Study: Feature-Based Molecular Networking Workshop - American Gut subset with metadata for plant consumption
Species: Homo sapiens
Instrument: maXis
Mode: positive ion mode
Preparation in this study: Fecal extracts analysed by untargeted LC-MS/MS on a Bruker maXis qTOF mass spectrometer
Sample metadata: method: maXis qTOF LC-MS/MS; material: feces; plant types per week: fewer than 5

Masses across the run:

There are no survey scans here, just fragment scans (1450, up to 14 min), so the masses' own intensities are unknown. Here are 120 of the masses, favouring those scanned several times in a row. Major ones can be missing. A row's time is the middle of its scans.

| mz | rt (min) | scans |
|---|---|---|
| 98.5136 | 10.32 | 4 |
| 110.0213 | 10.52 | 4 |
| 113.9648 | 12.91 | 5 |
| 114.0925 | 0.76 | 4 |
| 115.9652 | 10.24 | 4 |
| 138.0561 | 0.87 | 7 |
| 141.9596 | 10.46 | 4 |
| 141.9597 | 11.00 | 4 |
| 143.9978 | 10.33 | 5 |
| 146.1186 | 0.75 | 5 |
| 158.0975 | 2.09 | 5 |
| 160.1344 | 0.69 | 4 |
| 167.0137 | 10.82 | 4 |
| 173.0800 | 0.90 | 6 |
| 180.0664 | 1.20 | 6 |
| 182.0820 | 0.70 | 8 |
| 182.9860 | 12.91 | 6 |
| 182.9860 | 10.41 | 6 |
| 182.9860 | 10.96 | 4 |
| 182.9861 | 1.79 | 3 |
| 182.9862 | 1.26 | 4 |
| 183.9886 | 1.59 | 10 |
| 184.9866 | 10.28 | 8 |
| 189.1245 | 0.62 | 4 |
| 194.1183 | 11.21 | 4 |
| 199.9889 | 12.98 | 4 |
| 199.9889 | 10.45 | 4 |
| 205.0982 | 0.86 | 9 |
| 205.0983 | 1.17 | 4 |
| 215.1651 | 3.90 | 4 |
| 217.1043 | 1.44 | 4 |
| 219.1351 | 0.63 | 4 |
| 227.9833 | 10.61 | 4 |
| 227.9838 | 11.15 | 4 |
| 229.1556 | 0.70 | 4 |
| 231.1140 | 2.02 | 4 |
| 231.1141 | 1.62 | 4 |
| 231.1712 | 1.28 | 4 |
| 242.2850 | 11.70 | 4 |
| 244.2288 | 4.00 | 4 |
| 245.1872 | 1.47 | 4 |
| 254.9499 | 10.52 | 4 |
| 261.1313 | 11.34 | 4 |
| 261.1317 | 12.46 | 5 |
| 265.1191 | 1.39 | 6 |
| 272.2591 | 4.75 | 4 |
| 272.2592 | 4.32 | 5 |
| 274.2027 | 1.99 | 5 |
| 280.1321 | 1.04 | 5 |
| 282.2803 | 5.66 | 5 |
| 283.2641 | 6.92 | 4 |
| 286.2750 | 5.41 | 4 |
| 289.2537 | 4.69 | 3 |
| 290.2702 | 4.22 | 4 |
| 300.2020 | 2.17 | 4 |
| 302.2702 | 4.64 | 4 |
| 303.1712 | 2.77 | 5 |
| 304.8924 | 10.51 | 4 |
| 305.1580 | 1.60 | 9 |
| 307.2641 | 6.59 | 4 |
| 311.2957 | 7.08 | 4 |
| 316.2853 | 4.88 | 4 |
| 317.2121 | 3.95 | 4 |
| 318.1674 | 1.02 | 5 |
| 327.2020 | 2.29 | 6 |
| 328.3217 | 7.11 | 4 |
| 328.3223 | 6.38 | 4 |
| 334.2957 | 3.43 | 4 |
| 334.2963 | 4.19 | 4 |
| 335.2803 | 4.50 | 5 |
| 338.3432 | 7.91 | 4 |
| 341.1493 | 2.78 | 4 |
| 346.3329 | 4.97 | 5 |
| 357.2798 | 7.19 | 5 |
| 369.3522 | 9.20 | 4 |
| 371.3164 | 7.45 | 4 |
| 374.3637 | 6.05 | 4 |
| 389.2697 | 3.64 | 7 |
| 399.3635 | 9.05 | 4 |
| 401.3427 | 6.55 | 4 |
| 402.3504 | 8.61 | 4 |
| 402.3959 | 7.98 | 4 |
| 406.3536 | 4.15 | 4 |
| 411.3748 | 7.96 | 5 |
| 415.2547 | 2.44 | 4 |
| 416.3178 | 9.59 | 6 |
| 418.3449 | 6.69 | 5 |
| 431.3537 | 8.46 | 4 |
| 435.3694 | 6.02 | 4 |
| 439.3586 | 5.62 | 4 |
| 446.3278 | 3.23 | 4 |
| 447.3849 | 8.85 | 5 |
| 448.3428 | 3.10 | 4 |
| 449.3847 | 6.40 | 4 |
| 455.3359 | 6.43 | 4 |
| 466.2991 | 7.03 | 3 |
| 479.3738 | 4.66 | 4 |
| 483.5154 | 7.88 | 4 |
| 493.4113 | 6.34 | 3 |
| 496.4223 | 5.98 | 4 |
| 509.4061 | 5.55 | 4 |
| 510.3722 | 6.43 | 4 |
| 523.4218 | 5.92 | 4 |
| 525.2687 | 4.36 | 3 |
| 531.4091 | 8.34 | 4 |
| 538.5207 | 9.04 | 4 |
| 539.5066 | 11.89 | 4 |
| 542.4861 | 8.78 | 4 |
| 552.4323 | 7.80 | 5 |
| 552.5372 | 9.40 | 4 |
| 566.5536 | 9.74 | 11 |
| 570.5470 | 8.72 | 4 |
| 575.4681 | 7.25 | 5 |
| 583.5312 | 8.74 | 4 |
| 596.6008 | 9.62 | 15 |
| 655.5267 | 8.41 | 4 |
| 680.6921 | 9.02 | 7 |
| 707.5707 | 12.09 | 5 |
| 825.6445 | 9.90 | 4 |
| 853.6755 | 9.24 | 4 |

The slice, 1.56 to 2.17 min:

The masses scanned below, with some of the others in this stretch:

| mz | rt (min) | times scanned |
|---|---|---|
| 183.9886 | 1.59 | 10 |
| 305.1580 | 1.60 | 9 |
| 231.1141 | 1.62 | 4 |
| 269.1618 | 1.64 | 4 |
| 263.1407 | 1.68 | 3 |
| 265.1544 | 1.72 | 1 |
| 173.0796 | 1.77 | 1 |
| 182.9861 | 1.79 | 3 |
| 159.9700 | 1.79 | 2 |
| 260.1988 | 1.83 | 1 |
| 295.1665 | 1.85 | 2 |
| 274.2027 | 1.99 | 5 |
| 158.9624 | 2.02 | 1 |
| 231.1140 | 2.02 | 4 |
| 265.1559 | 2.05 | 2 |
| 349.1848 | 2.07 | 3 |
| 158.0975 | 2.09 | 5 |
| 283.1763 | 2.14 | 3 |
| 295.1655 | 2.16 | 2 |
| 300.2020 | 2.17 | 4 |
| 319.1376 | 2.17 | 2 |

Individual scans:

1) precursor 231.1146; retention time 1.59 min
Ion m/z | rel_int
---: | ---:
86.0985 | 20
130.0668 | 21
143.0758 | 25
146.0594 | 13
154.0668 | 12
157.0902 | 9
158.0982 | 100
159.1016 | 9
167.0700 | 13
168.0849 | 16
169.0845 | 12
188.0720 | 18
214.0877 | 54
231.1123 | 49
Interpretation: Ion C13H15N2O2+, likely [M+H]+ of C13H14N2O2; structure open. A better scan would help confirm this.
Structure candidates for C13H14N2O2 [M+H]+, most likely first:
  Tetrahydroharman-3-carboxylic acid, CC1NC(C(=O)O)Cc2c1[nH]c1ccccc21: 0.33
  CC1Cc2c([nH]c3ccccc23)C(C(=O)O)N1: 0.03
  none of these: 0.64
Peak assignments:
  231.1123: precursor
  214.0877: C13H12NO2+ (loss of NH3)
  188.0720: C11H10NO2+ (loss of C2H5N)
  158.0982: C11H12N+ (loss of C2H3NO2)
  154.0668: C11H8N+ (loss of C2H7NO2)
  130.0668: C9H8N+

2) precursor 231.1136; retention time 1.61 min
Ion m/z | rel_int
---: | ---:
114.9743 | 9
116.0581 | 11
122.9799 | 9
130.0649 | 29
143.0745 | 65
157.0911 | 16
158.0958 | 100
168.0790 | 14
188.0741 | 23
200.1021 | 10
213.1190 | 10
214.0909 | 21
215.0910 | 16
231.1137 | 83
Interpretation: Ion formula C13H15N2O2+; adduct and structure open.

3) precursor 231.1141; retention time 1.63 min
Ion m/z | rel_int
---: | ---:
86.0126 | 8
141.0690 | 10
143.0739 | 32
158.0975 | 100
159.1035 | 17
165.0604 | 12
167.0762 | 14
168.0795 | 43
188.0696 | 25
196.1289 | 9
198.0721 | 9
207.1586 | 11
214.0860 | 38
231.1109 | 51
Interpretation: Small ions: 158.0975 C11H12N+.

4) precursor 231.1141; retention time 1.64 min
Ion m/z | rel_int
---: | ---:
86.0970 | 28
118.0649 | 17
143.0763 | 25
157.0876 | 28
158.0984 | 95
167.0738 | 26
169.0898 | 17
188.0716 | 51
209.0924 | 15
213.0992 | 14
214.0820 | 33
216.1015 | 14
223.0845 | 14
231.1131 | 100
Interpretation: Ion C13H15N2O2+, likely [M+H]+ of C13H14N2O2; structure open.

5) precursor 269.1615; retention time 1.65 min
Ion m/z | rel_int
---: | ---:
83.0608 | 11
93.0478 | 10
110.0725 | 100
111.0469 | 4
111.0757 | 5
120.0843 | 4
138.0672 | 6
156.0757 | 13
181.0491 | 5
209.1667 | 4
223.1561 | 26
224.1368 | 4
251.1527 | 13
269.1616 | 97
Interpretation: [M+H]+ of C12H20N4O3; a weak lead is Histidinyl-Isoleucine, CCC(C)C(NC(=O)C(N)Cc1c[nH]cn1)C(=O)O or something close to it. Class: Carboxylic acids and derivatives.
Structure candidates for C12H20N4O3 [M+H]+, most likely first:
  Histidinyl-Isoleucine, CCC(C)C(NC(=O)C(N)Cc1c[nH]cn1)C(=O)O: 0.15
  Histidinyl-Leucine, CC(C)CC(NC(=O)C(N)Cc1c[nH]cn1)C(=O)O: 0.11
  none of these: 0.74
Peak assignments:
  269.1616: precursor
  251.1527: C12H19N4O2+ (loss of H2O)
  223.1561: C11H19N4O+ (loss of CH2O2)
  138.0672: C6H8N3O+
  110.0725: C5H8N3+
  83.0608: C4H7N2+

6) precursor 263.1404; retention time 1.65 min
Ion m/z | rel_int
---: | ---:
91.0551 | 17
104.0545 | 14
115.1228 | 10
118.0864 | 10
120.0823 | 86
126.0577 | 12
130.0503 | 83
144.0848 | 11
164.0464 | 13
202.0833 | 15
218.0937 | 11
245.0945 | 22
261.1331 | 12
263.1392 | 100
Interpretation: Candidate ion formulas, none certain: C14H19N2O3+, score 0.28. Small ions: 130.0503 C5H8NO3+, 120.0823 C8H10N+, 118.0864 C5H12NO2+, 115.1228 C6H15N2+, 91.0551 C7H7+. Commonly read as 120.0823 (phenylalanine immonium), 91.0551 (benzyl or tropylium), though other structures fit.

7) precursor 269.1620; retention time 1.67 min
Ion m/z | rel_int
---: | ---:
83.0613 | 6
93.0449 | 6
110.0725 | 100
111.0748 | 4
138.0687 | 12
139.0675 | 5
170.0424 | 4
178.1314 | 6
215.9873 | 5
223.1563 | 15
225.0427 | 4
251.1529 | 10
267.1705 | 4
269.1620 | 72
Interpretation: Level 3: C12H20N4O3 | [M+H]+ | Histidinyl-Isoleucine or isomer | N(C(=O)C(N)Cc1c[nH]cn1)C(C(=O)O)C(C)CC. Compound class: Carboxylic acids and derivatives.
Peak assignments:
  269.1620: precursor
  251.1529: C12H19N4O2+ (loss of H2O)
  223.1563: C11H19N4O+ (loss of CH2O2)
  138.0687: C8H10O2+•
  110.0725: C5H8N3+
  93.0449: C5H5N2+
  83.0613: C4H7N2+

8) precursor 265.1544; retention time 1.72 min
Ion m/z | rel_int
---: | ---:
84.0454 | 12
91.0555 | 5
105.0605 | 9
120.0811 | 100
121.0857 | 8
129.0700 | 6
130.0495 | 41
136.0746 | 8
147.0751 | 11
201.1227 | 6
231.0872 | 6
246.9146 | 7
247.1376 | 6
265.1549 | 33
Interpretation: Small ions: 129.0700 C10H9+, 120.0811 C8H10N+, 91.0555 C7H7+, 84.0454 C4H6NO+. Commonly read as 120.0811 (phenylalanine immonium), though other structures fit.

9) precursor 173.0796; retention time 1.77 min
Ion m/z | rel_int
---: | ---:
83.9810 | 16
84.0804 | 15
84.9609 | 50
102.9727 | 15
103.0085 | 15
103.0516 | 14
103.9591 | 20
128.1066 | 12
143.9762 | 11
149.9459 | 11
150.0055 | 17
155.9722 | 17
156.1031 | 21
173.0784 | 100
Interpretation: Unknown.

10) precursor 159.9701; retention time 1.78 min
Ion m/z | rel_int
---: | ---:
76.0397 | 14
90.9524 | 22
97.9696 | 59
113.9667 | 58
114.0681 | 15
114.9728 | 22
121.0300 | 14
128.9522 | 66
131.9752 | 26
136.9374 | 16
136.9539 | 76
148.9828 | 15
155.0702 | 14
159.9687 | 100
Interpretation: Mass differences fit CO to 131.9752.

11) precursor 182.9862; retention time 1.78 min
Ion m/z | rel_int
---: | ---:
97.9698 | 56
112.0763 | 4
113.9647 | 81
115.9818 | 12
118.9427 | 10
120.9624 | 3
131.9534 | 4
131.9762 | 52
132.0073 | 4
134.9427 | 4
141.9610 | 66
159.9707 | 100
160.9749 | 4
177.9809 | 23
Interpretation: Likely inorganic or metal-containing ion.

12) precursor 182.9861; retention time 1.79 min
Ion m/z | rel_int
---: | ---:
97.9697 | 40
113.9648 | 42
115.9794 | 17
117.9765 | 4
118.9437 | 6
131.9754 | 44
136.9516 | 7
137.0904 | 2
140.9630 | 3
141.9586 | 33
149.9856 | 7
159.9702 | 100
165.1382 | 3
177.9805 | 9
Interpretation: Likely inorganic or metal-containing ion.

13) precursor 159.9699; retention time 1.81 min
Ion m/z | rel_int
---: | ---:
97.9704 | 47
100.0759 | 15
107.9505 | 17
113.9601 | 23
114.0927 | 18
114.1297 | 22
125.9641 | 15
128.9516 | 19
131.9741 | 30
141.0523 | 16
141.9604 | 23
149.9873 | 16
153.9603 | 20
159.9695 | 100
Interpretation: Ion formula probably C4H2NO4S+.

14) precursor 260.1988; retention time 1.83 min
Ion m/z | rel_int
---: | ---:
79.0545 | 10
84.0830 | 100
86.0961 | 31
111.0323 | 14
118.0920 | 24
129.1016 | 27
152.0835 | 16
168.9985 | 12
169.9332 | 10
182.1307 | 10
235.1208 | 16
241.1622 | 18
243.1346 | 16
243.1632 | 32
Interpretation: Small ions: 86.0961 C5H12N+, 79.0545 C6H7+. Commonly read as 86.0961 (leucine or isoleucine immonium), though other structures fit.

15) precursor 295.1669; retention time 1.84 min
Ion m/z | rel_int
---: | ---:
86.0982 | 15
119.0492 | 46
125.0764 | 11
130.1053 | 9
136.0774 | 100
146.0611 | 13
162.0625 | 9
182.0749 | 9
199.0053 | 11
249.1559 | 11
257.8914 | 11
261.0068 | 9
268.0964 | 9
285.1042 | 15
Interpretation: [M+H]+ of C15H22N2O4; probably H-Tyr-Ile-OH, CCC(C)C(NC(=O)C(N)Cc1ccc(O)cc1)C(=O)O or a near isomer. Class: Carboxylic acids and derivatives.
Peak assignments:
  146.0611: C9H8NO+
  136.0774: C8H10NO+
  119.0492: C8H7O+

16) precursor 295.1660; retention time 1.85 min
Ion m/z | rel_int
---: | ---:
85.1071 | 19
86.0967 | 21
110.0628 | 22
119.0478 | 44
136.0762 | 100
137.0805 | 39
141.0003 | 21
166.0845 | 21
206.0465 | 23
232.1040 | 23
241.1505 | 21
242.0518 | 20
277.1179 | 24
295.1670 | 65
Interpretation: Ion C15H23N2O4+, likely [M+H]+ of C15H22N2O4; structure open.

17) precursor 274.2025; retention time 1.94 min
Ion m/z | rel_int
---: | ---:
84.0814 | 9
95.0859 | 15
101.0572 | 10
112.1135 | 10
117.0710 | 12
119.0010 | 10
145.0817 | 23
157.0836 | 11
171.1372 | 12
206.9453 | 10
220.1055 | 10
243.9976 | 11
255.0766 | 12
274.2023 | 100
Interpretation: Ion formula probably C14H28NO4+. A better scan would help confirm this.

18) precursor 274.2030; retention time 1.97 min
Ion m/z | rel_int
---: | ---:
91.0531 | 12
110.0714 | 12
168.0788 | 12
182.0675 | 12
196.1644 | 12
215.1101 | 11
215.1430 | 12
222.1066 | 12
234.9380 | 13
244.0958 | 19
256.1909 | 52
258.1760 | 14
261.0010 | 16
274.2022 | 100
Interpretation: Ion formula probably C14H28NO4+. A better scan would help confirm this.

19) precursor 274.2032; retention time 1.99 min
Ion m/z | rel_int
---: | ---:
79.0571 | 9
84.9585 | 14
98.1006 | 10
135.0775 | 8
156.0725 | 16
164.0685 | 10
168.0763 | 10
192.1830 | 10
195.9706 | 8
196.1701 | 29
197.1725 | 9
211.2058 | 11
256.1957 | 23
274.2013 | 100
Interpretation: Ion formula probably C14H28NO4+. A better scan would help confirm this.

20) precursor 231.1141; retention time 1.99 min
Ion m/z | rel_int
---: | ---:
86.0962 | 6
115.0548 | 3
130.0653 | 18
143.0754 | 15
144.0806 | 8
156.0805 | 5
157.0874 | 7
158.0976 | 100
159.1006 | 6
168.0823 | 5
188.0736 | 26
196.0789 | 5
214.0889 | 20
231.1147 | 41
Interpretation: Tentatively Tetrahydroharman-3-carboxylic acid, CC1NC(C(=O)O)Cc2c1[nH]c1ccccc21 (C13H14N2O2, [M+H]+). Class: Harmala alkaloids. A better scan would help confirm this.
Structure candidates for C13H14N2O2 [M+H]+, most likely first:
  Tetrahydroharman-3-carboxylic acid, CC1NC(C(=O)O)Cc2c1[nH]c1ccccc21: 0.70
  none of these: 0.30
Peak assignments:
  231.1147: precursor
  168.0823: C12H10N+ (loss of CH5NO2)
  158.0976: C11H12N+ (loss of C2H3NO2)
  130.0653: C9H8N+

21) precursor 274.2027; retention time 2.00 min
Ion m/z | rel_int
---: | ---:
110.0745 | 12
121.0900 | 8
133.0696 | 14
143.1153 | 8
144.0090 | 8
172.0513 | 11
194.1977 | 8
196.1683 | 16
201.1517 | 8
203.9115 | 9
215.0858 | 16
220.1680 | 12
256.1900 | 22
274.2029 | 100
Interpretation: Ion formula probably C14H28NO4+. A better scan would help confirm this.

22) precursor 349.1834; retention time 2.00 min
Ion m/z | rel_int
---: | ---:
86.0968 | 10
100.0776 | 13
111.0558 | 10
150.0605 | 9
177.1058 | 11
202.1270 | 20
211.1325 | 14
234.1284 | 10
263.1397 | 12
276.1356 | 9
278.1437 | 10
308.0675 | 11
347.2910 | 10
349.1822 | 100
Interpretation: Small ions: 111.0558 C5H7N2O+, 86.0968 C5H12N+. Commonly read as 86.0968 (leucine or isoleucine immonium), though other structures fit.

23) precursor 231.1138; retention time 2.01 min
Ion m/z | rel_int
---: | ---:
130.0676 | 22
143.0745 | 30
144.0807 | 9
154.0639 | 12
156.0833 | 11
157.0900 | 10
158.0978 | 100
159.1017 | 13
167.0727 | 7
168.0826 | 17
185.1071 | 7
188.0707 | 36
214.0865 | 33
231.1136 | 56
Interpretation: [M+H]+ of C13H14N2O2. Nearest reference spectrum Tetrahydroharman-3-carboxylic acid, CC1NC(C(=O)O)Cc2c1[nH]c1ccccc21; the fit is partial, so an isomer is as likely. Compound class: Alkaloids and derivatives / Harmala alkaloids.
Peak assignments:
  231.1136: precursor
  214.0865: C13H12NO2+ (loss of NH3)
  188.0707: C11H10NO2+ (loss of C2H5N)
  168.0826: C12H10N+ (loss of CH5NO2)
  158.0978: C11H12N+ (loss of C2H3NO2)
  143.0745: C10H9N+•

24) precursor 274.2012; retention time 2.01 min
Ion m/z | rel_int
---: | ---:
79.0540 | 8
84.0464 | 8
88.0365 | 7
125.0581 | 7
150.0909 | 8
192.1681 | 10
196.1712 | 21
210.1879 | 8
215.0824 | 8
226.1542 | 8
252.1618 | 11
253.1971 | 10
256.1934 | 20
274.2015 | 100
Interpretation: Ion formula probably C14H28NO4+.

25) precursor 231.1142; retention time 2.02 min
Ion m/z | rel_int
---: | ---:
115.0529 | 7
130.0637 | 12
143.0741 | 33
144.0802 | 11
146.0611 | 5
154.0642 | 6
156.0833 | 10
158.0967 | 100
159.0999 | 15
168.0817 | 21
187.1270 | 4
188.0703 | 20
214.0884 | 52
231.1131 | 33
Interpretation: Tentatively Tetrahydroharman-3-carboxylic acid, CC1NC(C(=O)O)Cc2c1[nH]c1ccccc21 (C13H14N2O2, [M+H]+). Class: Harmala alkaloids. A better scan would help confirm this.
Structure candidates for C13H14N2O2 [M+H]+, most likely first:
  Tetrahydroharman-3-carboxylic acid, CC1NC(C(=O)O)Cc2c1[nH]c1ccccc21: 0.70
  none of these: 0.30
Peak assignments:
  231.1131: precursor
  214.0884: C13H12NO2+ (loss of NH3)
  168.0817: C12H10N+ (loss of CH5NO2)
  158.0967: C11H12N+ (loss of C2H3NO2)
  146.0611: C9H8NO+ (loss of C4H7NO)
  143.0741: C10H9N+•

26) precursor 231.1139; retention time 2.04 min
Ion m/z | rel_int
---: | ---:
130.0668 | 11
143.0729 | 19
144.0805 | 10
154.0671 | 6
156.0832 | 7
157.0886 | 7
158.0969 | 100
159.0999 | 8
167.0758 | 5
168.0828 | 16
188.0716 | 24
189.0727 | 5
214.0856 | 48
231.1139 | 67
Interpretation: Tentatively Tetrahydroharman-3-carboxylic acid, CC1NC(C(=O)O)Cc2c1[nH]c1ccccc21 (C13H14N2O2, [M+H]+). Class: Harmala alkaloids. A better scan would help confirm this.
Structure candidates for C13H14N2O2 [M+H]+, most likely first:
  Tetrahydroharman-3-carboxylic acid, CC1NC(C(=O)O)Cc2c1[nH]c1ccccc21: 0.70
  none of these: 0.30
Peak assignments:
  231.1139: precursor
  188.0716: C11H10NO2+ (loss of C2H5N)
  158.0969: C11H12N+ (loss of C2H3NO2)
  143.0729: C10H9N+•
  130.0668: C9H8N+

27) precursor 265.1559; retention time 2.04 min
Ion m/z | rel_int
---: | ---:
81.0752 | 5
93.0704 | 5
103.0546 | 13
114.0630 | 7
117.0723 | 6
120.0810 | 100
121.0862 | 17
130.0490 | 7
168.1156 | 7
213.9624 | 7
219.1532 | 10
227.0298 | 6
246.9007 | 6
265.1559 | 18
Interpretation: Ion C14H21N2O3+, likely [M+H]+ of C14H20N2O3; structure open. Class: Carboxylic acids and derivatives.
Structure candidates for C14H20N2O3 [M+H]+, most likely first:
  Phenylalanylvaline, CC(C)C(NC(=O)C(N)Cc1ccccc1)C(=O)O: 0.15
  none of these: 0.85
Peak assignments:
  265.1559: precursor
  120.0810: C8H10N+
  103.0546: C8H7+
  93.0704: C7H9+

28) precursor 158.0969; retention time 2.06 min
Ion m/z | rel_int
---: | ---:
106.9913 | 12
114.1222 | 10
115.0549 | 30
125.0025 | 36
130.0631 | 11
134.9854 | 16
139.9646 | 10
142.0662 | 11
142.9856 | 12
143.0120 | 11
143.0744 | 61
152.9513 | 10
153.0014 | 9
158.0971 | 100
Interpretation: Ion formula C11H12N+; adduct and structure open. Possibly formed in the source.

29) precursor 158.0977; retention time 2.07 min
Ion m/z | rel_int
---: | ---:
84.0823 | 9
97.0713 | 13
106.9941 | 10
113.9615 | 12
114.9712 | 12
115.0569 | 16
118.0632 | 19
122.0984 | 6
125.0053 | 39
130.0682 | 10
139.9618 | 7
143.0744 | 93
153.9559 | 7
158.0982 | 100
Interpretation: Ion formula C11H12N+; adduct and structure open. A better scan would help confirm this.

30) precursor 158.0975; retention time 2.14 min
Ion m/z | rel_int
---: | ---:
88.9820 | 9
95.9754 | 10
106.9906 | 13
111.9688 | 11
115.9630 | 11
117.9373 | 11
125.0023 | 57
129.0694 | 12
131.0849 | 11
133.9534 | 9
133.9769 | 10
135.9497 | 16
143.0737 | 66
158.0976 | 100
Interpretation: Ion formula C11H12N+; adduct and structure open. A better scan would help confirm this.

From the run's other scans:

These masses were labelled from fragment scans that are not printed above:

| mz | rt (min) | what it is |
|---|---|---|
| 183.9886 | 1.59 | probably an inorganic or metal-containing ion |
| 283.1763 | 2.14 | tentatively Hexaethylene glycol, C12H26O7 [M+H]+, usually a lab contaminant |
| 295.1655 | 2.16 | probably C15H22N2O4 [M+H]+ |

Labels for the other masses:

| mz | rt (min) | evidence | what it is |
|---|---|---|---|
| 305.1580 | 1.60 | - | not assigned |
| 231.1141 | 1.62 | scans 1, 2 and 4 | probably C13H14N2O2 [M+H]+ |
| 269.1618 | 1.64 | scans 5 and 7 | tentatively Histidinyl-Isoleucine or an isomer, C12H20N4O3 [M+H]+ |
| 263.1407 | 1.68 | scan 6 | not assigned |
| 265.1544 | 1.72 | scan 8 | not assigned |
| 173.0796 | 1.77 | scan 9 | not assigned |
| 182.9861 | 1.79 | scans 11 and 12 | probably an inorganic or metal-containing ion |
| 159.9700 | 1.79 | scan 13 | tentatively C4H2NO4S+ |
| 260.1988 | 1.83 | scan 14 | not assigned |
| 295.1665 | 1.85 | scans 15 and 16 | likely H-Tyr-Ile-OH or an isomer, C15H22N2O4 [M+H]+ |
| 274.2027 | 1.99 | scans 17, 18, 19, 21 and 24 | tentatively C14H28NO4+ |
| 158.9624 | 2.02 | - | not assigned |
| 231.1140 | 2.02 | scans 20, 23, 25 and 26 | tentatively Tetrahydroharman-3-carboxylic acid, C13H14N2O2 [M+H]+ |
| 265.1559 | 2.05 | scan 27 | probably C14H20N2O3 [M+H]+ |
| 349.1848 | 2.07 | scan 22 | not assigned |
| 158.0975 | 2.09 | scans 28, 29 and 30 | probably C11H12N+ |
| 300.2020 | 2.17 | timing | probably [M+NH4]+ of the molecule that gives 283.1763 (tentatively Hexaethylene glycol), usually a lab contaminant |
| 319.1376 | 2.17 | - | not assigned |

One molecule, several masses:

- At 2.14 min, 2 masses probably come from one molecule, tentatively Hexaethylene glycol (C12H26O7), usually a lab contaminant: 283.1763 [M+H]+ and 300.2020 [M+NH4]+.